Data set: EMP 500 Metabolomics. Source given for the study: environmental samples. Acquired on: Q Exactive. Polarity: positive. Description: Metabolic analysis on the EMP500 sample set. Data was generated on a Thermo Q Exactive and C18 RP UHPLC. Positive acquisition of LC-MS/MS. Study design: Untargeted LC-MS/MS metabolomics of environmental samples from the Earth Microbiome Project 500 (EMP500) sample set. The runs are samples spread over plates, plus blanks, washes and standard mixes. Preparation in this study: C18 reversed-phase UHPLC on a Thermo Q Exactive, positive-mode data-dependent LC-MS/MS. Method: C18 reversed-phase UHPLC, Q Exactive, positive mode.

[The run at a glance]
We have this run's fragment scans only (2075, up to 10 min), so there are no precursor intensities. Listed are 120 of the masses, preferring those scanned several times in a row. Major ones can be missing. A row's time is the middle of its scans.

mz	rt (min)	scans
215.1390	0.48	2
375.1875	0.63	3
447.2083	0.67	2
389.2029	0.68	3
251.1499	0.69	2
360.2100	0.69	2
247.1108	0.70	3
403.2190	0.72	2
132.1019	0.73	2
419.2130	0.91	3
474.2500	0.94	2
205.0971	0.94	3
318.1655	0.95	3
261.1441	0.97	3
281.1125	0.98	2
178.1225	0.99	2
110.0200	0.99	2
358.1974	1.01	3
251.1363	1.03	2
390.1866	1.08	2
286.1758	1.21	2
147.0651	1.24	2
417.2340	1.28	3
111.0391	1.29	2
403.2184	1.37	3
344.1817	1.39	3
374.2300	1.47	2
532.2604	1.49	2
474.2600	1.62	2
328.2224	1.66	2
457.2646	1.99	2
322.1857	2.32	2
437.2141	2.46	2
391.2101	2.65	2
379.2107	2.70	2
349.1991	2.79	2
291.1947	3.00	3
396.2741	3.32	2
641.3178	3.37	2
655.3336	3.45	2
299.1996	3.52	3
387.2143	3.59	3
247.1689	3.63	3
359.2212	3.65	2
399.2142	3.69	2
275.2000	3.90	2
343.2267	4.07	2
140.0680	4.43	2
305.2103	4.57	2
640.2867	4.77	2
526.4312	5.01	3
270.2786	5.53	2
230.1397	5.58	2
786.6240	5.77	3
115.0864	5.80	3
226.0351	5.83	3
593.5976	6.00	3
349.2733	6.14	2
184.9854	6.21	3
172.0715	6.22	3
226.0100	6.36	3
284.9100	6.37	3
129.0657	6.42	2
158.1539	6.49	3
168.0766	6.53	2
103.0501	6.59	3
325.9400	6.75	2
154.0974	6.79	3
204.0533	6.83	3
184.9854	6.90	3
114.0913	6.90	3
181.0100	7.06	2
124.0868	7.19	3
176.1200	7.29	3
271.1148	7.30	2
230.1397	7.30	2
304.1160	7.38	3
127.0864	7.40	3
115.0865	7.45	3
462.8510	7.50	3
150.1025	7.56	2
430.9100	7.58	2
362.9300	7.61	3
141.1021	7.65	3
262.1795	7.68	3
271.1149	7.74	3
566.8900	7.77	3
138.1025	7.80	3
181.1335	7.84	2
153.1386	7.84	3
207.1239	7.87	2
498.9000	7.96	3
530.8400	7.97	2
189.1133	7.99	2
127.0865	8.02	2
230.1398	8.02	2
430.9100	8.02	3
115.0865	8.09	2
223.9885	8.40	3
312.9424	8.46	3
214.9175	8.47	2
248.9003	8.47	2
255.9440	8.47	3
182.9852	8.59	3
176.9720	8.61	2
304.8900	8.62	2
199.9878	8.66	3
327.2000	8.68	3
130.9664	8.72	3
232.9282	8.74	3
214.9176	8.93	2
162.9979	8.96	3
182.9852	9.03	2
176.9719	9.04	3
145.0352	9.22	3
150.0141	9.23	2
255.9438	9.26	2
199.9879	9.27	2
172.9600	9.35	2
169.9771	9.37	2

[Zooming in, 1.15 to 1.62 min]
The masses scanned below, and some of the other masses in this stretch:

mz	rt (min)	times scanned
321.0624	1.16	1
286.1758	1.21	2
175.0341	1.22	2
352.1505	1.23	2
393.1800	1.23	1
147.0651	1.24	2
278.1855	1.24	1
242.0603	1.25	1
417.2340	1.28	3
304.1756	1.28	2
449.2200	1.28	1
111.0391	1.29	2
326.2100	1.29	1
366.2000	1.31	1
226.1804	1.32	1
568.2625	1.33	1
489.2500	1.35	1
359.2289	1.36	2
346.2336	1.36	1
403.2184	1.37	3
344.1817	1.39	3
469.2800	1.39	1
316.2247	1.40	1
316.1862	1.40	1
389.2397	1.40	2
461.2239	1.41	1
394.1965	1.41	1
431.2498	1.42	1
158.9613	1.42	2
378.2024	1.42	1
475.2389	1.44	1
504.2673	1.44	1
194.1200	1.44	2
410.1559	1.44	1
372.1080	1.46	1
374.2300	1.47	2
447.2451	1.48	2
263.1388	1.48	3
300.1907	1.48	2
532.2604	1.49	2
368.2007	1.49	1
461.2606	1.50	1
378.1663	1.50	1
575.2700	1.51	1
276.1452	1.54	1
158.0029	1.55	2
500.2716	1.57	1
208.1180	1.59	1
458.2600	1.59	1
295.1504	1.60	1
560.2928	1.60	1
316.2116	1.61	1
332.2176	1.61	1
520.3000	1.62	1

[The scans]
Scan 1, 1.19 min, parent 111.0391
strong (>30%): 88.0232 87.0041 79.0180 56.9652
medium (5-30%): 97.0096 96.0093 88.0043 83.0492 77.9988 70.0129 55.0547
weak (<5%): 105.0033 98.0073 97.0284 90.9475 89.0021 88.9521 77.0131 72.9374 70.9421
Formula: undetermined. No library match.

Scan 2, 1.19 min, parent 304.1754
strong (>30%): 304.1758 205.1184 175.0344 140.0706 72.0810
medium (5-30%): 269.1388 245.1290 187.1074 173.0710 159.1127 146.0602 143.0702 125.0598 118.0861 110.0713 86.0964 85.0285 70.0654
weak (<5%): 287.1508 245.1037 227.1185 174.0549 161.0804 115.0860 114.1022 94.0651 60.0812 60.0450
Ion C14H26NO6+, likely [M+H]+ of C14H25NO6; structure open. This scan alone may not settle the call.
Peak formulas, by exact mass:
  60.0450 C2H6NO+
  60.0812 C3H10N+
  70.0654 C4H8N+
  72.0810 C4H10N+
  85.0285 C4H5O2+
  86.0964 C5H12N+
  118.0861 C5H12NO2+
  125.0598 C7H9O2+
  140.0706 C7H10NO2+
  143.0702 C7H11O3+
  146.0602 C9H8NO+
  269.1388 C14H21O5+
  304.1758 C14H26NO6+ (precursor)
Possible structures for C14H25NO6 [M+H]+ (probability):
  O=C(O)CC1(CNCC2(O)OCC(O)C2O)CCCCC1 (in silico) (0.12)
  CC(C)CC1CC(=O)N(CC2(O)OCC(O)C(O)C2O)C1 (0.03)
  none of these (0.85)

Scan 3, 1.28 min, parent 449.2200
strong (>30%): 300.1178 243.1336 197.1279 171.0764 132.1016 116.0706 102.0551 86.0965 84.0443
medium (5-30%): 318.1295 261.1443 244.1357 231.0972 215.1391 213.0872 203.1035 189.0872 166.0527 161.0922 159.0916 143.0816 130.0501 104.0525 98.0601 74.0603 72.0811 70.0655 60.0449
Fragments with one fitting formula: 171.0764 C7H11N2O3+, 161.0922 C6H13N2O3+, 159.0916 C10H11N2+, 143.0816 C6H11N2O2+, 130.0501 C5H8NO3+, 116.0706 C5H10NO2+, 102.0551 C4H8NO2+, 98.0601 C5H8NO+, 86.0965 C5H12N+, 84.0443 C4H6NO+, 74.0603 C3H8NO+, 72.0811 C4H10N+, 70.0655 C4H8N+, 60.0449 C2H6NO+. Often a marker: 86.0965 (leucine or isoleucine immonium), 84.0443 (glutamate or glutamine fragment); isomers are possible. Formula: undetermined. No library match.

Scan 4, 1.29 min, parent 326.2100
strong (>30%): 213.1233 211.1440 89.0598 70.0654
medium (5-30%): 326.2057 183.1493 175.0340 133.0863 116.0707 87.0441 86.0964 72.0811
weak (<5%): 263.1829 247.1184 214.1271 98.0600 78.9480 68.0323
Fragments with one fitting formula: 133.0863 C6H13O3+, 116.0707 C5H10NO2+, 89.0598 C4H9O2+, 87.0441 C4H7O2+, 86.0964 C5H12N+, 72.0811 C4H10N+, 70.0654 C4H8N+. Often a marker: 89.0598 (polyethylene glycol unit), 86.0964 (leucine or isoleucine immonium), 70.0654 (proline immonium); isomers are possible. Formula candidates: C13H32N3O4S+, score 0.40. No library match.

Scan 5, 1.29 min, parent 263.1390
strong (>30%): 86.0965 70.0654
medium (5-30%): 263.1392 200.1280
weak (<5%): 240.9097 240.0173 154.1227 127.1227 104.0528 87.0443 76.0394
Best ion formula, uncertain: C14H19N2O3+. This scan alone may not settle the call.
Peak formulas, by exact mass:
  70.0654 C4H8N+
  86.0965 C5H12N+
  263.1392 C14H19N2O3+ (precursor)

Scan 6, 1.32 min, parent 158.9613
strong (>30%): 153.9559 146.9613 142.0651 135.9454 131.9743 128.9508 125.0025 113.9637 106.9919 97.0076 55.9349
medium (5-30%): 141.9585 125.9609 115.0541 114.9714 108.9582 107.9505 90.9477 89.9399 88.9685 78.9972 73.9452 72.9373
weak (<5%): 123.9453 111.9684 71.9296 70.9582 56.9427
Likely salt cluster ion.

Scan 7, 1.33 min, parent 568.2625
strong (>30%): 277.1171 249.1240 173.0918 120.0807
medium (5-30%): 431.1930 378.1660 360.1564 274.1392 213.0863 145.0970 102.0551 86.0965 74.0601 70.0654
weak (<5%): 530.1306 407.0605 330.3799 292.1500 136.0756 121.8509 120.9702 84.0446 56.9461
Fragments with one fitting formula: 173.0918 C7H13N2O3+, 145.0970 C6H13N2O2+, 120.0807 C8H10N+, 102.0551 C4H8NO2+, 86.0965 C5H12N+, 74.0601 C3H8NO+, 70.0654 C4H8N+. Often a marker: 120.0807 (phenylalanine immonium); isomers are possible. Formula: undetermined. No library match.

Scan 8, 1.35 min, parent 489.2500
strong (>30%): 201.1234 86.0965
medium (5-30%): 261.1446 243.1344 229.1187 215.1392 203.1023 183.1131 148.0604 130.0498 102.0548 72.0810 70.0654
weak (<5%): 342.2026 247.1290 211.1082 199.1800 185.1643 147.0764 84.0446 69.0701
Fragments with one fitting formula: 130.0498 C5H8NO3+, 102.0548 C4H8NO2+, 86.0965 C5H12N+, 72.0810 C4H10N+, 70.0654 C4H8N+. Often a marker: 86.0965 (leucine or isoleucine immonium); isomers are possible. Formula: undetermined. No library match.

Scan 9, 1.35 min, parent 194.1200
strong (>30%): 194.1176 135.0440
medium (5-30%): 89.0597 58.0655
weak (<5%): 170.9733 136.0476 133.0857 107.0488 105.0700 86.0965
Ion C11H16NO2+, likely [M+H]+ of C11H15NO2; structure open.
Peak formulas, by exact mass:
  58.0655 C3H8N+
  105.0700 C8H9+
  107.0488 C7H7O+
  135.0440 C8H7O2+
  194.1176 C11H16NO2+ (precursor)
Possible structures for C11H15NO2 [M+H]+ (probability):
  Butyl 4-aminobenzoate, CCCCOC(=O)c1ccc(N)cc1 (0.20)
  pentyl pyridine-4-carboxylate, CCCCCOC(=O)c1ccncc1 (0.04)
  none of these (0.76)

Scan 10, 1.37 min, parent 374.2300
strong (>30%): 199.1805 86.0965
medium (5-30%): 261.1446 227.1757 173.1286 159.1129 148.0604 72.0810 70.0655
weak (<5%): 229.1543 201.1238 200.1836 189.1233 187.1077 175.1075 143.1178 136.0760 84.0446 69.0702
[M+H]+ of C17H31N3O6; a weak lead is Ile-Ile-Glu, CCC(C)C(N)C(=O)NC(C(=O)NC(CCC(=O)O)C(=O)O)C(C)CC or something close to it.
Peak formulas, by exact mass:
  70.0655 C4H8N+
  72.0810 C4H10N+
  86.0965 C5H12N+
  136.0760 C8H10NO+
  148.0604 C5H10NO4+
  159.1129 C7H15N2O2+
  173.1286 C8H17N2O2+
  175.1075 C7H15N2O3+
  199.1805 C11H23N2O+
  227.1757 C12H23N2O2+
  261.1446 C11H21N2O5+
Possible structures for C17H31N3O6 [M+H]+ (probability):
  Ile-Ile-Glu, CCC(C)C(N)C(=O)NC(C(=O)NC(CCC(=O)O)C(=O)O)C(C)CC (0.16)
  Leu-Leu-Glu, CC(C)CC(N)C(=O)NC(CC(C)C)C(=O)NC(CCC(=O)O)C(=O)O (0.10)
  Ile-Leu-Glu, CCC(C)C(N)C(=O)NC(CC(C)C)C(=O)NC(CCC(=O)O)C(=O)O (0.07)
  Leu-Ile-Glu, CCC(C)C(NC(=O)C(N)CC(C)C)C(=O)NC(CCC(=O)O)C(=O)O (0.05)
  none of these (0.62)

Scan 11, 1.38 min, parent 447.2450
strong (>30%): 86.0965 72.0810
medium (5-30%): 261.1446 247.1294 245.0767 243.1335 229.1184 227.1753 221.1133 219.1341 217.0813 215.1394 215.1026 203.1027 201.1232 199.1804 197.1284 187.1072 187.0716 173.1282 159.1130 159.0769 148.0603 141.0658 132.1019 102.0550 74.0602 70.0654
Ion C19H35N4O8+, likely [M+H]+ of C19H34N4O8; structure open.
Peak formulas, by exact mass:
  70.0654 C4H8N+
  72.0810 C4H10N+
  74.0602 C3H8NO+
  86.0965 C5H12N+
  102.0550 C4H8NO2+
  132.1019 C6H14NO2+
  141.0658 C6H9N2O2+
  148.0603 C5H10NO4+
  159.0769 C6H11N2O3+
  159.1130 C7H15N2O2+
  173.1282 C8H17N2O2+
  187.0716 C7H11N2O4+
  187.1072 C8H15N2O3+
  197.1284 C10H17N2O2+
  199.1804 C11H23N2O+
  201.1232 C9H17N2O3+
  203.1027 C8H15N2O4+
  215.1026 C9H15N2O4+
  215.1394 C10H19N2O3+
  217.0813 C8H13N2O5+
  219.1341 C9H19N2O4+
  221.1133 C8H17N2O5+
  227.1753 C12H23N2O2+
  229.1184 C10H17N2O4+
  243.1335 C11H19N2O4+
  245.0767 C9H13N2O6+
  247.1294 C10H19N2O5+
  261.1446 C11H21N2O5+

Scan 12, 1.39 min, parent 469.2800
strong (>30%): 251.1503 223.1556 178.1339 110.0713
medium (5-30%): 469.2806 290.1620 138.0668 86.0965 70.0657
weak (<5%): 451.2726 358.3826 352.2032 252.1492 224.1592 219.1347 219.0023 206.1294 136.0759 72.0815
Best ion formula, uncertain: C26H37N4O4+. This ion alone may not settle the call.
Peak formulas, by exact mass:
  70.0657 C4H8N+
  86.0965 C5H12N+
  110.0713 C5H8N3+
  136.0759 C8H10NO+
  138.0668 C6H8N3O+
  178.1339 C10H16N3+
  206.1294 C11H16N3O+
  223.1556 C11H19N4O+
  251.1503 C12H19N4O2+
  290.1620 C16H22N2O3+•
  469.2806 C26H37N4O4+ (precursor)

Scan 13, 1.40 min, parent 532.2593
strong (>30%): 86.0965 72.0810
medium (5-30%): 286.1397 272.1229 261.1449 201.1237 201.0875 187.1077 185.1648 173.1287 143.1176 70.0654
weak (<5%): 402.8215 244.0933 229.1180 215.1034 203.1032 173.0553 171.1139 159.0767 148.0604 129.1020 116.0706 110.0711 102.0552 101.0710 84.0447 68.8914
Fragments with one fitting formula: 86.0965 C5H12N+, 72.0810 C4H10N+, 70.0654 C4H8N+. Often a marker: 86.0965 (leucine or isoleucine immonium), 70.0654 (proline immonium); isomers are possible. Formula: undetermined. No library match.

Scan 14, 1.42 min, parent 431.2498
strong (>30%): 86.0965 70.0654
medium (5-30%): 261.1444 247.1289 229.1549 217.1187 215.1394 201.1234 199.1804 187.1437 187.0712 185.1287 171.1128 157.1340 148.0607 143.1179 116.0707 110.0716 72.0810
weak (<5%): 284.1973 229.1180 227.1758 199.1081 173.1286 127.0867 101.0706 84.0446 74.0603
Ion C19H35N4O7+, likely [M+H]+ of C19H34N4O7; structure open.
Peak formulas, by exact mass:
  70.0654 C4H8N+
  72.0810 C4H10N+
  74.0603 C3H8NO+
  86.0965 C5H12N+
  110.0716 C5H8N3+
  116.0707 C5H10NO2+
  143.1179 C7H15N2O+
  148.0607 C5H10NO4+
  157.1340 C8H17N2O+
  171.1128 C8H15N2O2+
  185.1287 C9H17N2O2+
  187.0712 C7H11N2O4+
  187.1437 C9H19N2O2+
  199.1804 C11H23N2O+
  201.1234 C9H17N2O3+
  215.1394 C10H19N2O3+
  217.1187 C9H17N2O4+
  227.1758 C12H23N2O2+
  229.1180 C10H17N2O4+
  229.1549 C11H21N2O3+
  247.1289 C10H19N2O5+
  261.1444 C11H21N2O5+
  284.1973 C14H26N3O3+

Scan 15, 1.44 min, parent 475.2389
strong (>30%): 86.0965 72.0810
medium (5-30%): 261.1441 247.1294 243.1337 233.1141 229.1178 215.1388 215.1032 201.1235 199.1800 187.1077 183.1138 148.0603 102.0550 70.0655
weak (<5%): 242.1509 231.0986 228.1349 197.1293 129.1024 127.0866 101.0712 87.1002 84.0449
Ion formula C20H35N4O9+; adduct and structure open.
Peak formulas, by exact mass:
  70.0655 C4H8N+
  72.0810 C4H10N+
  84.0449 C4H6NO+
  86.0965 C5H12N+
  102.0550 C4H8NO2+
  148.0603 C5H10NO4+
  183.1138 C9H15N2O2+
  187.1077 C8H15N2O3+
  199.1800 C11H23N2O+
  201.1235 C9H17N2O3+
  215.1032 C9H15N2O4+
  215.1388 C10H19N2O3+
  229.1178 C10H17N2O4+
  233.1141 C9H17N2O5+
  243.1337 C11H19N2O4+
  247.1294 C10H19N2O5+
  261.1441 C11H21N2O5+

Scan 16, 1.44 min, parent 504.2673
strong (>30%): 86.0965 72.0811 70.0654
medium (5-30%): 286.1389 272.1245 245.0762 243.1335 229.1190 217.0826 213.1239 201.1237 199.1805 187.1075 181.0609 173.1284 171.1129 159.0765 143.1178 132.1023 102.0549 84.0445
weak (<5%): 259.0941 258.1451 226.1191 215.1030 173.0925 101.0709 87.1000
Fragments with one fitting formula: 171.1129 C8H15N2O2+, 159.0765 C6H11N2O3+, 132.1023 C6H14NO2+, 102.0549 C4H8NO2+, 86.0965 C5H12N+, 84.0445 C4H6NO+, 72.0811 C4H10N+, 70.0654 C4H8N+. Often a marker: 86.0965 (leucine or isoleucine immonium), 70.0654 (proline immonium); isomers are possible. Formula: undetermined. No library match.

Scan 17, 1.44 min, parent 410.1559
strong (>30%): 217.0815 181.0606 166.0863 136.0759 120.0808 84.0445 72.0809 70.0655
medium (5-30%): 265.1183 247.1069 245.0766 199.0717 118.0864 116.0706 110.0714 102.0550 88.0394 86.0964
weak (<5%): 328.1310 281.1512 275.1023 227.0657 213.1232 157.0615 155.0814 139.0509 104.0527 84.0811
[M+H]+ of C18H23N3O8; probably Glu-Asp-Phe, NC(CCC(=O)O)C(=O)NC(CC(=O)O)C(=O)NC(Cc1ccccc1)C(=O)O or a near isomer. Likely class: Polypeptides.
Peak formulas, by exact mass:
  70.0655 C4H8N+
  72.0809 C4H10N+
  84.0445 C4H6NO+
  86.0964 C5H12N+
  88.0394 C3H6NO2+
  102.0550 C4H8NO2+
  110.0714 C5H8N3+
  116.0706 C5H10NO2+
  118.0864 C5H12NO2+
  120.0808 C8H10N+
  136.0759 C8H10NO+
  157.0615 C6H9N2O3+
  166.0863 C9H12NO2+
  181.0606 C8H9N2O3+
  199.0717 C8H11N2O4+
  213.1232 C10H17N2O3+
  217.0815 C8H13N2O5+
  245.0766 C9H13N2O6+
  247.1069 C13H15N2O3+
  265.1183 C13H17N2O4+

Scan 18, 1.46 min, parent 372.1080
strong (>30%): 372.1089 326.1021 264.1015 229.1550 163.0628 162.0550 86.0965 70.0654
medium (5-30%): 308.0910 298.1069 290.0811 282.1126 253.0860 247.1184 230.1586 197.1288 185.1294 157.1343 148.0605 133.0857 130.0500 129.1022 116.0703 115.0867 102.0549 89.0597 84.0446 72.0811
Losses from the precursor: CH2O2 to 326.1021, C2H2O3 to 298.1069. Fragments with one fitting formula: 157.1343 C8H17N2O+, 130.0500 C5H8NO3+, 116.0703 C5H10NO2+, 115.0867 C5H11N2O+, 102.0549 C4H8NO2+, 89.0597 C4H9O2+, 86.0965 C5H12N+, 84.0446 C4H6NO+, 72.0811 C4H10N+, 70.0654 C4H8N+. Often a marker: 89.0597 (polyethylene glycol unit), 86.0965 (leucine or isoleucine immonium), 70.0654 (proline immonium); isomers are possible. Formula: undetermined. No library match.

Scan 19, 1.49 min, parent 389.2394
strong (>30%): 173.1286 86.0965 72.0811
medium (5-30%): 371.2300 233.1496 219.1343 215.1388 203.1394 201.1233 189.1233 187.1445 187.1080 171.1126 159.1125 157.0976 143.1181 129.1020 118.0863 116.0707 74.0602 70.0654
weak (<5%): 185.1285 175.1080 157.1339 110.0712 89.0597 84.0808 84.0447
Ion C17H33N4O6+, likely [M+H]+ of C17H32N4O6; structure open. Likely class: Polypeptides.
Peak formulas, by exact mass:
  70.0654 C4H8N+
  72.0811 C4H10N+
  74.0602 C3H8NO+
  84.0447 C4H6NO+
  84.0808 C5H10N+
  86.0965 C5H12N+
  89.0597 C4H9O2+
  110.0712 C5H8N3+
  116.0707 C5H10NO2+
  118.0863 C5H12NO2+
  129.1020 C6H13N2O+
  143.1181 C7H15N2O+
  157.0976 C7H13N2O2+
  157.1339 C8H17N2O+
  159.1125 C7H15N2O2+
  171.1126 C8H15N2O2+
  173.1286 C8H17N2O2+
  175.1080 C7H15N2O3+
  185.1285 C9H17N2O2+
  187.1080 C8H15N2O3+
  187.1445 C9H19N2O2+
  189.1233 C8H17N2O3+
  201.1233 C9H17N2O3+
  203.1394 C9H19N2O3+
  215.1388 C10H19N2O3+
  219.1343 C9H19N2O4+
  233.1496 C10H21N2O4+
  371.2300 C17H31N4O5+

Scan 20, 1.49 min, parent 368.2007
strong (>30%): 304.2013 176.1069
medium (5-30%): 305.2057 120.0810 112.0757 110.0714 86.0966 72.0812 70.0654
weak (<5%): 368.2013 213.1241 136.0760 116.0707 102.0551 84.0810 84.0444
Fragments with one fitting formula: 120.0810 C8H10N+, 112.0757 C6H10NO+, 86.0966 C5H12N+, 72.0812 C4H10N+, 70.0654 C4H8N+. Formula: undetermined. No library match.

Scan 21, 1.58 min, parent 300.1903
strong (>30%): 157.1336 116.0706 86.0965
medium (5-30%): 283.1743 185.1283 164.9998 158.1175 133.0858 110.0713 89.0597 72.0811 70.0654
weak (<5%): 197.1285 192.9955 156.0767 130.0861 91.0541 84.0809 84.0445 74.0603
Ion C14H26N3O4+, likely [M+H]+ of C14H25N3O4; structure open.
Peak formulas, by exact mass:
  70.0654 C4H8N+
  72.0811 C4H10N+
  84.0445 C4H6NO+
  86.0965 C5H12N+
  91.0541 C7H7+
  110.0713 C5H8N3+
  116.0706 C5H10NO2+
  157.1336 C8H17N2O+
  158.1175 C8H16NO2+
  185.1283 C9H17N2O2+
Possible structures for C14H25N3O4 [M+H]+ (probability):
  Ala-Ile-Pro, CCC(C)C(NC(=O)C(C)N)C(=O)N1CCCC1C(=O)O (0.50)
  Ala-Leu-Pro, CC(C)CC(NC(=O)C(C)N)C(=O)N1CCCC1C(=O)O (0.04)
  Leu-Ala-Pro, CC(C)CC(N)C(=O)NC(C)C(=O)N1CCCC1C(=O)O (0.03)
  none of these (0.43)

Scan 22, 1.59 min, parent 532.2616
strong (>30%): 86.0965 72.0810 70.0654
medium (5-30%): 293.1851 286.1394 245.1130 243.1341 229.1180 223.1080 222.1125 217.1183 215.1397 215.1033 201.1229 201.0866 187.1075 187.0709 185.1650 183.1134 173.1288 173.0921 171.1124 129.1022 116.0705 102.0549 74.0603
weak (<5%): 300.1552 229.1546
Ion C22H38N5O10+, likely [M+H]+ of C22H37N5O10; structure open. This scan alone may not settle the call.
Peak formulas, by exact mass:
  70.0654 C4H8N+
  72.0810 C4H10N+
  74.0603 C3H8NO+
  86.0965 C5H12N+
  102.0549 C4H8NO2+
  116.0705 C5H10NO2+
  129.1022 C6H13N2O+
  171.1124 C8H15N2O2+
  173.0921 C7H13N2O3+
  173.1288 C8H17N2O2+
  183.1134 C9H15N2O2+
  185.1650 C10H21N2O+
  187.0709 C7H11N2O4+
  187.1075 C8H15N2O3+
  201.0866 C8H13N2O4+
  201.1229 C9H17N2O3+
  215.1033 C9H15N2O4+
  215.1397 C10H19N2O3+
  217.1183 C9H17N2O4+
  222.1125 C12H16NO3+
  223.1080 C11H15N2O3+
  229.1180 C10H17N2O4+
  243.1341 C11H19N2O4+
  245.1130 C10H17N2O5+
  286.1394 C12H20N3O5+
  293.1851 C16H25N2O3+

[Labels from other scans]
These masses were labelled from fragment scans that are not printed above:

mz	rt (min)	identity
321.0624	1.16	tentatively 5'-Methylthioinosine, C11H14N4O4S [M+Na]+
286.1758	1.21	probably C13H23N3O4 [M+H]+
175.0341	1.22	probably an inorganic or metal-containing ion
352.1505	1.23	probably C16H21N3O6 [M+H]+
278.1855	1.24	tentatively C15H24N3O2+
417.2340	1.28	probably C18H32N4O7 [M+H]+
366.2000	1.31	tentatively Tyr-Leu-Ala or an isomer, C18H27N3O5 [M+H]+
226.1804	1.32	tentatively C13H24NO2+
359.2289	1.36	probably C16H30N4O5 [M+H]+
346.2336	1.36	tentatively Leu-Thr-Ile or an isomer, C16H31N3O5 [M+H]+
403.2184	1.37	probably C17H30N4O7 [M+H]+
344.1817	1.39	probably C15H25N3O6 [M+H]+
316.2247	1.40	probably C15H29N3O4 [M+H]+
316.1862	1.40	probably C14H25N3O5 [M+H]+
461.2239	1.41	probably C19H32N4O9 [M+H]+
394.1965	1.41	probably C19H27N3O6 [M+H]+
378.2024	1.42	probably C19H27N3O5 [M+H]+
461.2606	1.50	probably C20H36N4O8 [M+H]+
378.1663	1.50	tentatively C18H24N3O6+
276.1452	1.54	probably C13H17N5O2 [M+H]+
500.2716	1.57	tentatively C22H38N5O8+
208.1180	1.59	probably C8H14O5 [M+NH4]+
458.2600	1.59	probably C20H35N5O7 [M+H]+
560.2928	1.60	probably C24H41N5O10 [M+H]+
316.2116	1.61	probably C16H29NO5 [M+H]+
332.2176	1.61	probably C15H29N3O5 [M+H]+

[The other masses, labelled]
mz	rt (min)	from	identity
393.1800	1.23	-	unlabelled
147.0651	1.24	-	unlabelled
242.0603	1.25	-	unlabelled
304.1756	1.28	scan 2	probably C14H25NO6 [M+H]+
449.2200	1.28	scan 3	unlabelled
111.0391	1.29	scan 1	unlabelled
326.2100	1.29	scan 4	unlabelled
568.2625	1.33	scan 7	unlabelled
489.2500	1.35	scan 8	unlabelled
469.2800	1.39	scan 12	tentatively C26H37N4O4+
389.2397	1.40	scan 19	probably C17H32N4O6 [M+H]+
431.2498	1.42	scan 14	probably C19H34N4O7 [M+H]+
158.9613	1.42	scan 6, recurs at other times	probably a salt cluster ion (perhaps background, or a peak's tail)
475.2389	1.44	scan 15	C20H35N4O9+
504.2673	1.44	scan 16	unlabelled
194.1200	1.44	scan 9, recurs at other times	probably C11H15NO2 [M+H]+ (perhaps background, or a peak's tail)
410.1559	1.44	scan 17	likely Glu-Asp-Phe or an isomer, C18H23N3O8 [M+H]+
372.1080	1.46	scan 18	unlabelled
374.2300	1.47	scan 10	tentatively Ile-Ile-Glu or an isomer, C17H31N3O6 [M+H]+
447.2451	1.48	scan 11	probably C19H34N4O8 [M+H]+
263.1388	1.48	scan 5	tentatively C14H19N2O3+
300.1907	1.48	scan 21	probably C14H25N3O4 [M+H]+
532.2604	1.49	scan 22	probably C22H37N5O10 [M+H]+
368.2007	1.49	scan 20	unlabelled
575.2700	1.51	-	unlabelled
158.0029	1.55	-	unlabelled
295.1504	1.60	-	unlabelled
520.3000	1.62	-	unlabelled